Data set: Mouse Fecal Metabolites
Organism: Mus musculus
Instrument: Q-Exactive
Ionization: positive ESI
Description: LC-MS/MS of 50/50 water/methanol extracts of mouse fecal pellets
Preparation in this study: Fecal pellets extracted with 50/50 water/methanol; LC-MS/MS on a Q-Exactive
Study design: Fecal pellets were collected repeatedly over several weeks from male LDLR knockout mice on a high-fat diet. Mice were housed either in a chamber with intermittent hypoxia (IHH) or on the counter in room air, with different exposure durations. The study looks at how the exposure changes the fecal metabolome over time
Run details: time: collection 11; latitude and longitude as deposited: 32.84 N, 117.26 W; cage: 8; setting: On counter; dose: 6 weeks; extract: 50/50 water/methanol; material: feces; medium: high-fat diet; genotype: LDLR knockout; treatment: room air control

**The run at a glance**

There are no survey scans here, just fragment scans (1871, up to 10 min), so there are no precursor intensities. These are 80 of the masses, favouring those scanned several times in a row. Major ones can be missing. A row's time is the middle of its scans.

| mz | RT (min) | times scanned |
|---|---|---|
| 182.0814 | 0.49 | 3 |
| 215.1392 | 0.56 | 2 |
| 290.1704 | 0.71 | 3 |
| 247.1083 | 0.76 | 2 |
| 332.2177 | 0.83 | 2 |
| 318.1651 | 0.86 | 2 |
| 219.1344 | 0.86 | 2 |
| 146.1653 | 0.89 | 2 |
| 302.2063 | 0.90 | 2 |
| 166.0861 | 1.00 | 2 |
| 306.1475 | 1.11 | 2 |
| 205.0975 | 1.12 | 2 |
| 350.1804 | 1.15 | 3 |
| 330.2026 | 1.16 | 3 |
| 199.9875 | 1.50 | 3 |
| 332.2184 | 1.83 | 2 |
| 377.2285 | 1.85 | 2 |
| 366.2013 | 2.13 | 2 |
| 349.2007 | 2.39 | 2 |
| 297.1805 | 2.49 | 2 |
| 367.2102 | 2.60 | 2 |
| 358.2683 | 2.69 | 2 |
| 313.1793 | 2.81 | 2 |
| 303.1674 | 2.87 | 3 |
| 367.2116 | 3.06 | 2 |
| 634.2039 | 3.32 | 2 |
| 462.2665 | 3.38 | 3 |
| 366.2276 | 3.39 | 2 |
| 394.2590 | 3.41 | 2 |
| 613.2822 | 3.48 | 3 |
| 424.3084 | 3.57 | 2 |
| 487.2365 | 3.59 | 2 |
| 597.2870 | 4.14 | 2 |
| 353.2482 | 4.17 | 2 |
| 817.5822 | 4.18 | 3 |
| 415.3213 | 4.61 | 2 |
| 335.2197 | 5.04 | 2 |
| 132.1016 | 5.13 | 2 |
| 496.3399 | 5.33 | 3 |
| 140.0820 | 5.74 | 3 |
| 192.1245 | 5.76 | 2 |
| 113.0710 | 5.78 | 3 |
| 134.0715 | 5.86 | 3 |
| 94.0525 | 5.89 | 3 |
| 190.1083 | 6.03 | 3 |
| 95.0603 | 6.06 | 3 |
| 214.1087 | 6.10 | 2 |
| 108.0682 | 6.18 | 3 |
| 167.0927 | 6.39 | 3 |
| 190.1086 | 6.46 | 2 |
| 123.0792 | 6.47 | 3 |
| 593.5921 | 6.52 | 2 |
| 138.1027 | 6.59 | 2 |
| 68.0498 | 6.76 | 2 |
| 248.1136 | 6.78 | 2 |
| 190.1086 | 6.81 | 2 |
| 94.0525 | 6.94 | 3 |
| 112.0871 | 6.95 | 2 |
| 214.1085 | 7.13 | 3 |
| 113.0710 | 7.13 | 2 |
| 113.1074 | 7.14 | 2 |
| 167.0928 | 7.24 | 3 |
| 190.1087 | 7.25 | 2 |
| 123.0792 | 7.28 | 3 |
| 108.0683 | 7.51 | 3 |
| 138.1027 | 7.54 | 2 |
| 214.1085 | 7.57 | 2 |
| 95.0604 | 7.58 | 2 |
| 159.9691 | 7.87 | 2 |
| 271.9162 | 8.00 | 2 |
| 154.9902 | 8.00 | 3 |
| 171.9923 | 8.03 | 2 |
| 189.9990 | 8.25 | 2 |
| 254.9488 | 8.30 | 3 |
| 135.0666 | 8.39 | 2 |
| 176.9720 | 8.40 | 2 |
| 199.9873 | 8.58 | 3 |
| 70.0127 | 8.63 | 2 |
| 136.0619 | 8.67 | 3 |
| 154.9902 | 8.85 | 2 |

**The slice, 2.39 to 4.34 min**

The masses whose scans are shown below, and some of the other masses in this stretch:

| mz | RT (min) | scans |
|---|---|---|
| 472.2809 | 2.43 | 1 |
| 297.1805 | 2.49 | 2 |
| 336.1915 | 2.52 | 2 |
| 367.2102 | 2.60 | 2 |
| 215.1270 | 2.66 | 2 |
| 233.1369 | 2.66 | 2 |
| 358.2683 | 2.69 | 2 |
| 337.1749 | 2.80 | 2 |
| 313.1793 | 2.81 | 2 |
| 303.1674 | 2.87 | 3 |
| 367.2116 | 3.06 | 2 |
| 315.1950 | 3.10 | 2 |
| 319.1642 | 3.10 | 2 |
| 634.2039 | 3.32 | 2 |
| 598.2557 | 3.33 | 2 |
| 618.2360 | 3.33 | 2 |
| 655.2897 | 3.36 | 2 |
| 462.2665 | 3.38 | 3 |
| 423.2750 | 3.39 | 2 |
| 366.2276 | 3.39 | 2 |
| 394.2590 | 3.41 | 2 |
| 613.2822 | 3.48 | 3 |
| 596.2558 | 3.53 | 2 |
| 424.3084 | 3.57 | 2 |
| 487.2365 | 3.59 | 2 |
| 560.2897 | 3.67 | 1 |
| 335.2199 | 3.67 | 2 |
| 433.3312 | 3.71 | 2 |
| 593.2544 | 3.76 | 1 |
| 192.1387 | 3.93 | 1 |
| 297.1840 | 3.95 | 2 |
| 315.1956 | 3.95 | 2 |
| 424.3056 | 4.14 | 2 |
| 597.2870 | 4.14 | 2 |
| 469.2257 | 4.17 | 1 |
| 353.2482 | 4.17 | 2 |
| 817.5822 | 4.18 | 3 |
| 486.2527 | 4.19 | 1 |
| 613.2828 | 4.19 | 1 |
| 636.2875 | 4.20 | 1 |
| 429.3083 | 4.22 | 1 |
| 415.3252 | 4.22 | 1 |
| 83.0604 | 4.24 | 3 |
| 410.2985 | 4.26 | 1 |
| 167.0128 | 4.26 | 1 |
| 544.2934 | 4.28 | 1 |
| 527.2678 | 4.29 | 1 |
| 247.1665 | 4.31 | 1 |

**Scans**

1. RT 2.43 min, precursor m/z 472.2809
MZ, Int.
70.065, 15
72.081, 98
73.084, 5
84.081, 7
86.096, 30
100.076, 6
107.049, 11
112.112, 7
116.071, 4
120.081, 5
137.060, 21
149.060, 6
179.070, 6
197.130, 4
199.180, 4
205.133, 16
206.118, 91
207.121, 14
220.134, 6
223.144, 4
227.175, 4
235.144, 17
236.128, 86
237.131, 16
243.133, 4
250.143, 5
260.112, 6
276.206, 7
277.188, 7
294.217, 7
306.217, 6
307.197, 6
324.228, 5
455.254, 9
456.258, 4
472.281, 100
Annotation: Likely formula C26H37N3O5 ([M+H]+, ion C26H38N3O5+). Likely class: Phenols.
Assigned peaks:
  70.065 C4H8N+
  72.081 C4H10N+
  84.081 C5H10N+
  86.096 C5H12N+
  100.076 C5H10NO+
  107.049 C7H7O+
  112.112 C7H14N+
  116.071 C5H10NO2+
  120.081 C8H10N+
  137.060 C8H9O2+
  149.060 C9H9O2+
  179.070 C10H11O3+
  197.130 C10H17N2O2+
  199.180 C11H23N2O+
  205.133 C12H17N2O+
  206.118 C12H16NO2+
  220.134 C13H18NO2+
  223.144 C12H19N2O2+
  235.144 C13H19N2O2+
  236.128 C13H18NO3+
  250.143 C14H20NO3+
  276.206 C16H26N3O+
  294.217 C16H28N3O2+
  306.217 C17H28N3O2+
  324.228 C17H30N3O3+
  455.254 C26H35N2O5+ (loss of NH3)
  472.281 C26H38N3O5+ (precursor)
Possible structures for C26H37N3O5 [M+H]+ (probability):
  COc1cc(CCC(=O)NCCCN(CCCCN)C(=O)CCc2ccc(O)cc2)ccc1O (in silico), p=0.12
  COc1cc(CCC(=O)N(CCCCN)CCCNC(=O)CCc2ccc(O)cc2)ccc1O (in silico), p=0.05
  other, p=0.83

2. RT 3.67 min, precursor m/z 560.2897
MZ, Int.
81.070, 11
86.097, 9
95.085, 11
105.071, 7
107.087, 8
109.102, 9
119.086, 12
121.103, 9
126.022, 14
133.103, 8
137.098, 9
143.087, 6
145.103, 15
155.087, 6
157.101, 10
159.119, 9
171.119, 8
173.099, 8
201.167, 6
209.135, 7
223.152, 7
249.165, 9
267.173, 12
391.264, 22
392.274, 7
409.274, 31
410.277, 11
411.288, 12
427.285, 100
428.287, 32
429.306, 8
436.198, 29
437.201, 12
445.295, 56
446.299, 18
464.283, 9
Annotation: Tentative composition C27H46NO9S+. Another ion of the same compound would help confirm this.
Assigned peaks:
  81.070 C6H9+
  95.085 C7H11+
  105.071 C8H9+
  107.087 C8H11+
  109.102 C8H13+
  119.086 C9H11+
  157.101 C12H13+
  171.119 C10H19S+
  173.099 C9H17OS+
  201.167 C12H25S+
  209.135 C13H21S+
  223.152 C14H23S+
  249.165 C19H21+
  267.173 C19H23O+
  391.264 C24H39O2S+
  427.285 C24H43O4S+
  429.306 C24H45O4S+
  436.198 C19H34NO8S+
  445.295 C24H45O5S+

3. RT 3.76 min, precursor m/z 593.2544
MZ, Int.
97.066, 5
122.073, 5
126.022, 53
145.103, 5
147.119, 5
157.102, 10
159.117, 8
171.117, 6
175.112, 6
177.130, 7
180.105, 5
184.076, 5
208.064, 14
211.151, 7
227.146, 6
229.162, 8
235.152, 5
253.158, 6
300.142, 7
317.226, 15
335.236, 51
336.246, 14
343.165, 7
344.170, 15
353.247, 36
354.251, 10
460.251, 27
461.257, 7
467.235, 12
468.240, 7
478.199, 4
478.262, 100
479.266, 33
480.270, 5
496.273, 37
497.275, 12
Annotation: Tentative composition C26H45N2O9S2+. Another ion of the same compound would help confirm this.
Assigned peaks:
  97.066 C6H9O+
  126.022 C2H8NO3S+
  157.102 C12H13+
  159.117 C12H15+
  171.117 C13H15+
  175.112 C12H15O+
  177.130 C9H21OS+
  180.105 C7H18NO2S+
  184.076 C12H10NO+
  208.064 C7H14NO4S+
  211.151 C13H23S+
  227.146 C13H23OS+
  229.162 C13H25OS+
  235.152 C15H23S+
  460.251 C22H38NO9+
  468.240 C24H38NO6S+
  478.262 C23H44NO5S2+
  496.273 C26H42NO6S+ (loss of H3NO3S)

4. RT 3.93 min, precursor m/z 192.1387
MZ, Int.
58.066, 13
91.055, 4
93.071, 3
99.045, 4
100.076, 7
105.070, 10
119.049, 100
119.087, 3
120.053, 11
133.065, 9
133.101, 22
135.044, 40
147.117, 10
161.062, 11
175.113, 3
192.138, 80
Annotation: Likely formula C12H17NO ([M+H]+, ion C12H18NO+).
Assigned peaks:
  58.066 C3H8N+
  91.055 C7H7+
  100.076 C5H10NO+ (loss of C7H8)
  105.070 C8H9+ (loss of C4H9NO)
  119.049 C8H7O+ (loss of C4H11N)
  133.065 C9H9O+ (loss of C3H9N)
  133.101 C10H13+ (loss of C2H5NO)
  147.117 C11H15+ (loss of CH3NO)
  192.138 C12H18NO+ (precursor)
Possible structures for C12H17NO [M+H]+ (probability):
  DEET, CCN(CC)C(=O)c1cccc(C)c1, p=0.28
  N,N-diethyl-4-methylbenzamide, CCN(CC)C(=O)c1ccc(C)cc1, p=0.06
  N,N-diethyl-2-methylbenzamide, CCN(CC)C(=O)c1ccccc1C, p=0.04
  other, p=0.62

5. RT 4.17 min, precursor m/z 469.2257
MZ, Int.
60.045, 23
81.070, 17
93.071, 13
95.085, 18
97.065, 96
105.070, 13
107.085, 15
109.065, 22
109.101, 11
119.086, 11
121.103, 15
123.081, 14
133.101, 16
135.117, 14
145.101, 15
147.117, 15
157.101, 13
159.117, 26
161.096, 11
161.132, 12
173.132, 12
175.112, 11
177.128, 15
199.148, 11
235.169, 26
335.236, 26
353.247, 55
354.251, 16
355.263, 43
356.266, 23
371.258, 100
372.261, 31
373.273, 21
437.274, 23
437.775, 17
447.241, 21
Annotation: Likely formula C24H36O7S ([M+H]+, ion C24H37O7S+). Likely class: Steroids and steroid derivatives.
Assigned peaks:
  81.070 C6H9+
  93.071 C7H9+
  95.085 C7H11+
  97.065 C6H9O+
  105.070 C8H9+
  107.085 C8H11+
  109.065 C7H9O+
  109.101 C8H13+
  119.086 C9H11+
  123.081 C8H11O+
  133.101 C10H13+
  135.117 C10H15+
  145.101 C11H13+
  147.117 C11H15+
  157.101 C12H13+
  159.117 C12H15+
  161.096 C11H13O+
  161.132 C12H17+
  173.132 C13H17+
  175.112 C12H15O+
  177.128 C12H17O+
  199.148 C15H19+
  235.169 C15H23O2+
  371.258 C24H35O3+ (loss of H2O4S)
  373.273 C24H37O3+ (loss of O4S)

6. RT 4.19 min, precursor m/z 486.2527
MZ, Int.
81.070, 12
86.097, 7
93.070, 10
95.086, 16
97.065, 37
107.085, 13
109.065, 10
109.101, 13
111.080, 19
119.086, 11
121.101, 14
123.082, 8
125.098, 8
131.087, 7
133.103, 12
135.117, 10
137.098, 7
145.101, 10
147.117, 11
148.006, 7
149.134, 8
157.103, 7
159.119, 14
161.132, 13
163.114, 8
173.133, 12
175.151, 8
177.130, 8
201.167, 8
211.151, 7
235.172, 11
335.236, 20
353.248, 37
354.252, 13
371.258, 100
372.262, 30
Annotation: Elutes with scan 5, and the two masses fit one molecule, C24H36O7S, as [M+H]+ there and [M+NH4]+ here. So this ion is probably C24H40NO7S+.

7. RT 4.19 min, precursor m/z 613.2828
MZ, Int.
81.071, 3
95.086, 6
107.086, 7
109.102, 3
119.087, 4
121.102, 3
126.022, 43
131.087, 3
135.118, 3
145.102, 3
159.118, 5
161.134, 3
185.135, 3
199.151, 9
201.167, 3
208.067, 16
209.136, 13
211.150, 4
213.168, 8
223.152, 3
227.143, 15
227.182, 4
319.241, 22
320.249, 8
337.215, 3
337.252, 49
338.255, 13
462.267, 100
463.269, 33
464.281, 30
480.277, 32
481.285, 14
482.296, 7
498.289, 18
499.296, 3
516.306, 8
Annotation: [M+NH4]+ of C26H45NO10S2; a weak lead is 3-Sulfocholyltaurine, CC(CCC(=O)NCCS(=O)(=O)O)C1CCC2C3C(O)CC4CC(OS(=O)(=O)O)CCC4(C)C3CC(O)C12C or something close to it. Likely class: Steroids and steroid derivatives.
Assigned peaks:
  95.086 C7H11+
  107.086 C8H11+
  126.022 C2H8NO3S+
  159.118 C12H15+
  199.151 C12H23S+
  208.067 C10H12N2OS+•
  209.136 C13H21S+
  213.168 C13H25S+
  227.143 C16H19O+
  462.267 C22H40NO9+
  481.285 C23H45O8S+
  498.289 C23H48NO6S2+
Possible structures for C26H45NO10S2 [M+NH4]+ (probability):
  3-Sulfocholyltaurine, CC(CCC(=O)NCCS(=O)(=O)O)C1CCC2C3C(O)CC4CC(OS(=O)(=O)O)CCC4(C)C3CC(O)C12C, p=0.28
  CC(CCC(=O)NCCS(=O)(=O)O)C1CCC2C3C(OS(=O)(=O)O)CC4CC(O)CCC4(C)C3CC(O)C12C, p=0.14
  CC(CCC(=O)NCCS(=O)(=O)O)C1CCC2C3C(O)CC4CC(O)CCC4(C)C3CC(OS(=O)(=O)O)C12C (in silico), p=0.03
  other, p=0.55

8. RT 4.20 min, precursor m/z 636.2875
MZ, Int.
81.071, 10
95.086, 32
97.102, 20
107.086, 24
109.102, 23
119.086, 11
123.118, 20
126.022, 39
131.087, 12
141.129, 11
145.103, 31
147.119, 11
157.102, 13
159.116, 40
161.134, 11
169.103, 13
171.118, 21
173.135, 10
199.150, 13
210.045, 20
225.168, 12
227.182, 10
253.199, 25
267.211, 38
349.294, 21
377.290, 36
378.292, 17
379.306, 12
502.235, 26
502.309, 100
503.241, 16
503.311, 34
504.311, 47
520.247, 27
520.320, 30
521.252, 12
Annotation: Tentative composition C29H50NO10S2+. This scan alone may not settle the call.
Assigned peaks:
  81.071 C6H9+
  95.086 C7H11+
  97.102 C7H13+
  107.086 C8H11+
  109.102 C8H13+
  119.086 C9H11+
  126.022 C2H8NO3S+
  141.129 C9H17O+
  157.102 C12H13+
  159.116 C12H15+
  173.135 C10H21S+
  199.150 C12H23S+
  225.168 C14H25S+
  227.182 C14H27S+
  253.199 C16H29S+
  267.211 C20H27+
  502.235 C28H38O6S+•
  503.241 C24H41NO6S2+•
  520.247 C28H40O7S+•

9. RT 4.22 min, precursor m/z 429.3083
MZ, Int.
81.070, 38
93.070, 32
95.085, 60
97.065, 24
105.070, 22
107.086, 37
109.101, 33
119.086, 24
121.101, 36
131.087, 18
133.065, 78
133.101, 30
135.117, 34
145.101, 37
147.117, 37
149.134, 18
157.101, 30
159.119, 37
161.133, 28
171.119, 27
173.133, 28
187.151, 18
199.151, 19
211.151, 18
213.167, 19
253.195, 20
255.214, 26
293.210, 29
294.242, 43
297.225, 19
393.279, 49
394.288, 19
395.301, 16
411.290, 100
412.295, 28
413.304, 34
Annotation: Fragments with one fitting formula: 173.133 C13H17+, 161.133 C12H17+, 157.101 C12H13+, 147.117 C11H15+, 145.101 C11H13+, 135.117 C10H15+, 133.101 C10H13+, 121.101 C9H13+, 119.086 C9H11+, 109.101 C8H13+, 107.086 C8H11+, 105.070 C8H9+, 95.085 C7H11+, 93.070 C7H9+, 81.070 C6H9+. No confident formula. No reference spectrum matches.

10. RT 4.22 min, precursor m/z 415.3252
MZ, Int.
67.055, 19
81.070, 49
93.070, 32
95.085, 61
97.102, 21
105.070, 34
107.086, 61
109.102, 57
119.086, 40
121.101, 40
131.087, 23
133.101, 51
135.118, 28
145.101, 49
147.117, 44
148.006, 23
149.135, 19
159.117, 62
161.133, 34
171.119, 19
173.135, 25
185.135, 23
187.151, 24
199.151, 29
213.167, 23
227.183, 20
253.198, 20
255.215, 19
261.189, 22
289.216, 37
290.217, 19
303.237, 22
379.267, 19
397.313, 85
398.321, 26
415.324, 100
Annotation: Losses from the precursor: H2O to 397.313. Fragments with one fitting formula: 161.133 C12H17+, 159.117 C12H15+, 147.117 C11H15+, 145.101 C11H13+, 133.101 C10H13+, 121.101 C9H13+, 119.086 C9H11+, 109.102 C8H13+, 107.086 C8H11+, 105.070 C8H9+, 97.102 C7H13+, 95.085 C7H11+, 93.070 C7H9+, 81.070 C6H9+, 67.055 C5H7+. Ranked ion formulas (unconfirmed): C24H47O3S+, score 0.33. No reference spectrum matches.

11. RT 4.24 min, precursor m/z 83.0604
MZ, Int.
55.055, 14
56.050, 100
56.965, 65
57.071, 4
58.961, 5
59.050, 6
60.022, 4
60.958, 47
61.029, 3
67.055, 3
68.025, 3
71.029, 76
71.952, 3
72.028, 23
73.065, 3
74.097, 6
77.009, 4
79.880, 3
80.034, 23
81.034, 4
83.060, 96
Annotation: Composition C4H7N2+; not identified further. This scan alone may not settle the call. Some main peaks are unassigned, so the spectrum may be mixed.

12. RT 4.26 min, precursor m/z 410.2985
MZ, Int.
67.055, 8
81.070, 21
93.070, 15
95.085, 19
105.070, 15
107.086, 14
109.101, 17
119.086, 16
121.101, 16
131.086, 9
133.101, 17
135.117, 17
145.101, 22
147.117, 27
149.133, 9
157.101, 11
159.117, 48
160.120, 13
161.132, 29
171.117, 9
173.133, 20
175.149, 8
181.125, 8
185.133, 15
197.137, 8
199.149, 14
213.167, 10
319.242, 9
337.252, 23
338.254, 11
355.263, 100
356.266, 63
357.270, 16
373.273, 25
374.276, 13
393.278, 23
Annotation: [M+H]+ of C24H40O5; probably Muricholic acid, CC(CCC(=O)O)C1CCC2C3C(O)C(O)C4CC(O)CCC4(C)C3CCC12C or a near isomer. Likely class: Steroids and steroid derivatives. The selected precursor is its M+1 isotope peak.

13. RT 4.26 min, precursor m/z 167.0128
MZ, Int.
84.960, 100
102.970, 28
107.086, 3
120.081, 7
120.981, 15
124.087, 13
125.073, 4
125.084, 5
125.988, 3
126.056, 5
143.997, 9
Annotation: Reads as inorganic or metal-containing ion.

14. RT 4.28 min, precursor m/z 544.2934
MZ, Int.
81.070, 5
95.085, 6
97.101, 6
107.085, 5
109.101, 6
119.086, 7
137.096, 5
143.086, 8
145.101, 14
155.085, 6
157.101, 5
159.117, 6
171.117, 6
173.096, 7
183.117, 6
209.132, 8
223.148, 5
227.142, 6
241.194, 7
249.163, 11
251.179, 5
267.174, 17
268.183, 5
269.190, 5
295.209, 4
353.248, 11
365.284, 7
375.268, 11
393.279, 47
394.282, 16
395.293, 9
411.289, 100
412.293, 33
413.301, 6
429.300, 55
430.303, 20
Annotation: Composition C27H46NO8S+; not identified further.

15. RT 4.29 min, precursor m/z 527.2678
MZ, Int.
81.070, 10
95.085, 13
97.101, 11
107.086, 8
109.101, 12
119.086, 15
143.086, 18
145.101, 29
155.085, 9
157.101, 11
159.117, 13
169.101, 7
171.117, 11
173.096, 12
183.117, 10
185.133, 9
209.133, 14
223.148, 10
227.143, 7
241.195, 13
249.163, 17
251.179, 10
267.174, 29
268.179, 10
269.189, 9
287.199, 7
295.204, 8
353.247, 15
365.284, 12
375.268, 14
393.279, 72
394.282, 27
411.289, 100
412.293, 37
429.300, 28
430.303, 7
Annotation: Likely formula C27H42O8S ([M+H]+, ion C27H43O8S+). Likely class: Steroids and steroid derivatives.
Assigned peaks:
  81.070 C6H9+
  95.085 C7H11+
  97.101 C7H13+
  107.086 C8H11+
  109.101 C8H13+
  119.086 C9H11+
  143.086 C11H11+
  145.101 C11H13+
  155.085 C12H11+
  157.101 C12H13+
  159.117 C12H15+
  169.101 C13H13+
  171.117 C13H15+
  173.096 C12H13O+
  183.117 C14H15+
  185.133 C14H17+
  209.133 C16H17+
  223.148 C17H19+
  227.143 C16H19O+
  241.195 C18H25+
  249.163 C19H21+
  251.179 C19H23+
  267.174 C19H23O+
  269.189 C19H25O+
  287.199 C19H27O2+
  295.204 C21H27O+
  353.247 C24H33O2+
  365.284 C26H37O+
  429.300 C27H41O4+ (loss of H2O4S)

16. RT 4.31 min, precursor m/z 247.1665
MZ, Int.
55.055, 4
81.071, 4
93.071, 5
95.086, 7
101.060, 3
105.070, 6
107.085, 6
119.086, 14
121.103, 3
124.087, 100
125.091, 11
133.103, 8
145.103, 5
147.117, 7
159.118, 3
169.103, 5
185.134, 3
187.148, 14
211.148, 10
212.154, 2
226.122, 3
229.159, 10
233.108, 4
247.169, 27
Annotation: Tentative composition C11H23N2O4+. This spectrum alone may not be enough to confirm it.

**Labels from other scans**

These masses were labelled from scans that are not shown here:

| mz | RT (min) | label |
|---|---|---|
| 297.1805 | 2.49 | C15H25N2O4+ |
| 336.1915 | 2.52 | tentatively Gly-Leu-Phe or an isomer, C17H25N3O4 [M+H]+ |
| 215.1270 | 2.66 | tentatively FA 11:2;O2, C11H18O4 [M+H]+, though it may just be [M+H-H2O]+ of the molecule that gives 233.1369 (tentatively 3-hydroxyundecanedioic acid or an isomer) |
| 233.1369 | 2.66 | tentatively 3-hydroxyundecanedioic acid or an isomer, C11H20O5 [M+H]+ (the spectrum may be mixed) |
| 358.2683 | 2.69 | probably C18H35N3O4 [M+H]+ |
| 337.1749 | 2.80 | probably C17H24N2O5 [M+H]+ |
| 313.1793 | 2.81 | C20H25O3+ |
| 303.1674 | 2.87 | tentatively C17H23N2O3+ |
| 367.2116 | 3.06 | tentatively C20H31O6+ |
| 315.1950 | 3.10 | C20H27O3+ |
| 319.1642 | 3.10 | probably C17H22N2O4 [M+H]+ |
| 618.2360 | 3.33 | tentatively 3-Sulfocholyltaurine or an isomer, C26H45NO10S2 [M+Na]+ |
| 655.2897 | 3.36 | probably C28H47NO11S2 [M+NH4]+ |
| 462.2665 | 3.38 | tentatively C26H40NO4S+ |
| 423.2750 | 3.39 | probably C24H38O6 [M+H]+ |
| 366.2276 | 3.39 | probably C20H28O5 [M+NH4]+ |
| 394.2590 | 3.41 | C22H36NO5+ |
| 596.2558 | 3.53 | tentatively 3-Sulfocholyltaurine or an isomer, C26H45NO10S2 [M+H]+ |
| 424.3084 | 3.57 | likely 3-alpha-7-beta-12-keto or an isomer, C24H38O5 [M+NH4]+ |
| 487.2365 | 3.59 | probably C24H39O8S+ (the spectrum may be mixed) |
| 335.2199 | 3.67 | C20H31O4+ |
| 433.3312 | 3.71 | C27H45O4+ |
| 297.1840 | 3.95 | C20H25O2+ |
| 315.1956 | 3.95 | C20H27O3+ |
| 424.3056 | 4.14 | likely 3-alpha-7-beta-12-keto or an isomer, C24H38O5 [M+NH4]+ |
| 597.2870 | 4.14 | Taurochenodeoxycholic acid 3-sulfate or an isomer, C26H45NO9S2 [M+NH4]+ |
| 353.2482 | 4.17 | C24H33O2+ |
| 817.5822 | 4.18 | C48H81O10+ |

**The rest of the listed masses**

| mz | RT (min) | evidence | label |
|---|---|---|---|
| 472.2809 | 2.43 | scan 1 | probably C26H37N3O5 [M+H]+ |
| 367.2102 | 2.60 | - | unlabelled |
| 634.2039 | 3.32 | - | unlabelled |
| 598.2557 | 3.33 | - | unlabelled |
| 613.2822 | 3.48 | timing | probably [M+NH4]+ of the molecule that gives 596.2558 (tentatively 3-Sulfocholyltaurine or an isomer) |
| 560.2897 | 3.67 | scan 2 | tentatively C27H46NO9S+ |
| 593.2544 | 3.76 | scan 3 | tentatively C26H45N2O9S2+ |
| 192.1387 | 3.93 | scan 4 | probably C12H17NO [M+H]+ |
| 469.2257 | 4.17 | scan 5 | probably C24H36O7S [M+H]+ |
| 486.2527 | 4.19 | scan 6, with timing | probably [M+NH4]+ of the molecule that gives 469.2257 (C24H36O7S) |
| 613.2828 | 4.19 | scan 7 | tentatively 3-Sulfocholyltaurine or an isomer, C26H45NO10S2 [M+NH4]+ |
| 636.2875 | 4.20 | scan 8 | tentatively C29H50NO10S2+ |
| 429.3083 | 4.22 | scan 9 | unlabelled |
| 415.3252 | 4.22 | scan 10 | unlabelled |
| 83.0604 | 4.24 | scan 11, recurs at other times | probably C4H7N2+ (the spectrum may be mixed) (perhaps background, or a peak's tail) |
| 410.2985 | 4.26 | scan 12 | perhaps an isotope peak of C24H41O5+ |
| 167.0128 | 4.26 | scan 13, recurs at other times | probably an inorganic or metal-containing ion (perhaps background, or a peak's tail) |
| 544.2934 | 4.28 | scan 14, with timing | probably [M+NH4]+ of the molecule that gives 527.2678 (C27H42O8S) |
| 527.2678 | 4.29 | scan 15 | probably C27H42O8S [M+H]+ |
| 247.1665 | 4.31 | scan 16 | tentatively C11H23N2O4+ |

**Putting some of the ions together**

- At 3.53 min, 2 masses probably come from one molecule, tentatively 3-Sulfocholyltaurine or an isomer (C26H45NO10S2): 596.2558 [M+H]+ and 613.2822 [M+NH4]+.
- At 4.17 min, 2 masses probably come from one molecule, C24H36O7S: 469.2257 [M+H]+ and 486.2527 [M+NH4]+.
- At 4.29 min, 2 masses probably come from one molecule, C27H42O8S: 527.2678 [M+H]+ and 544.2934 [M+NH4]+.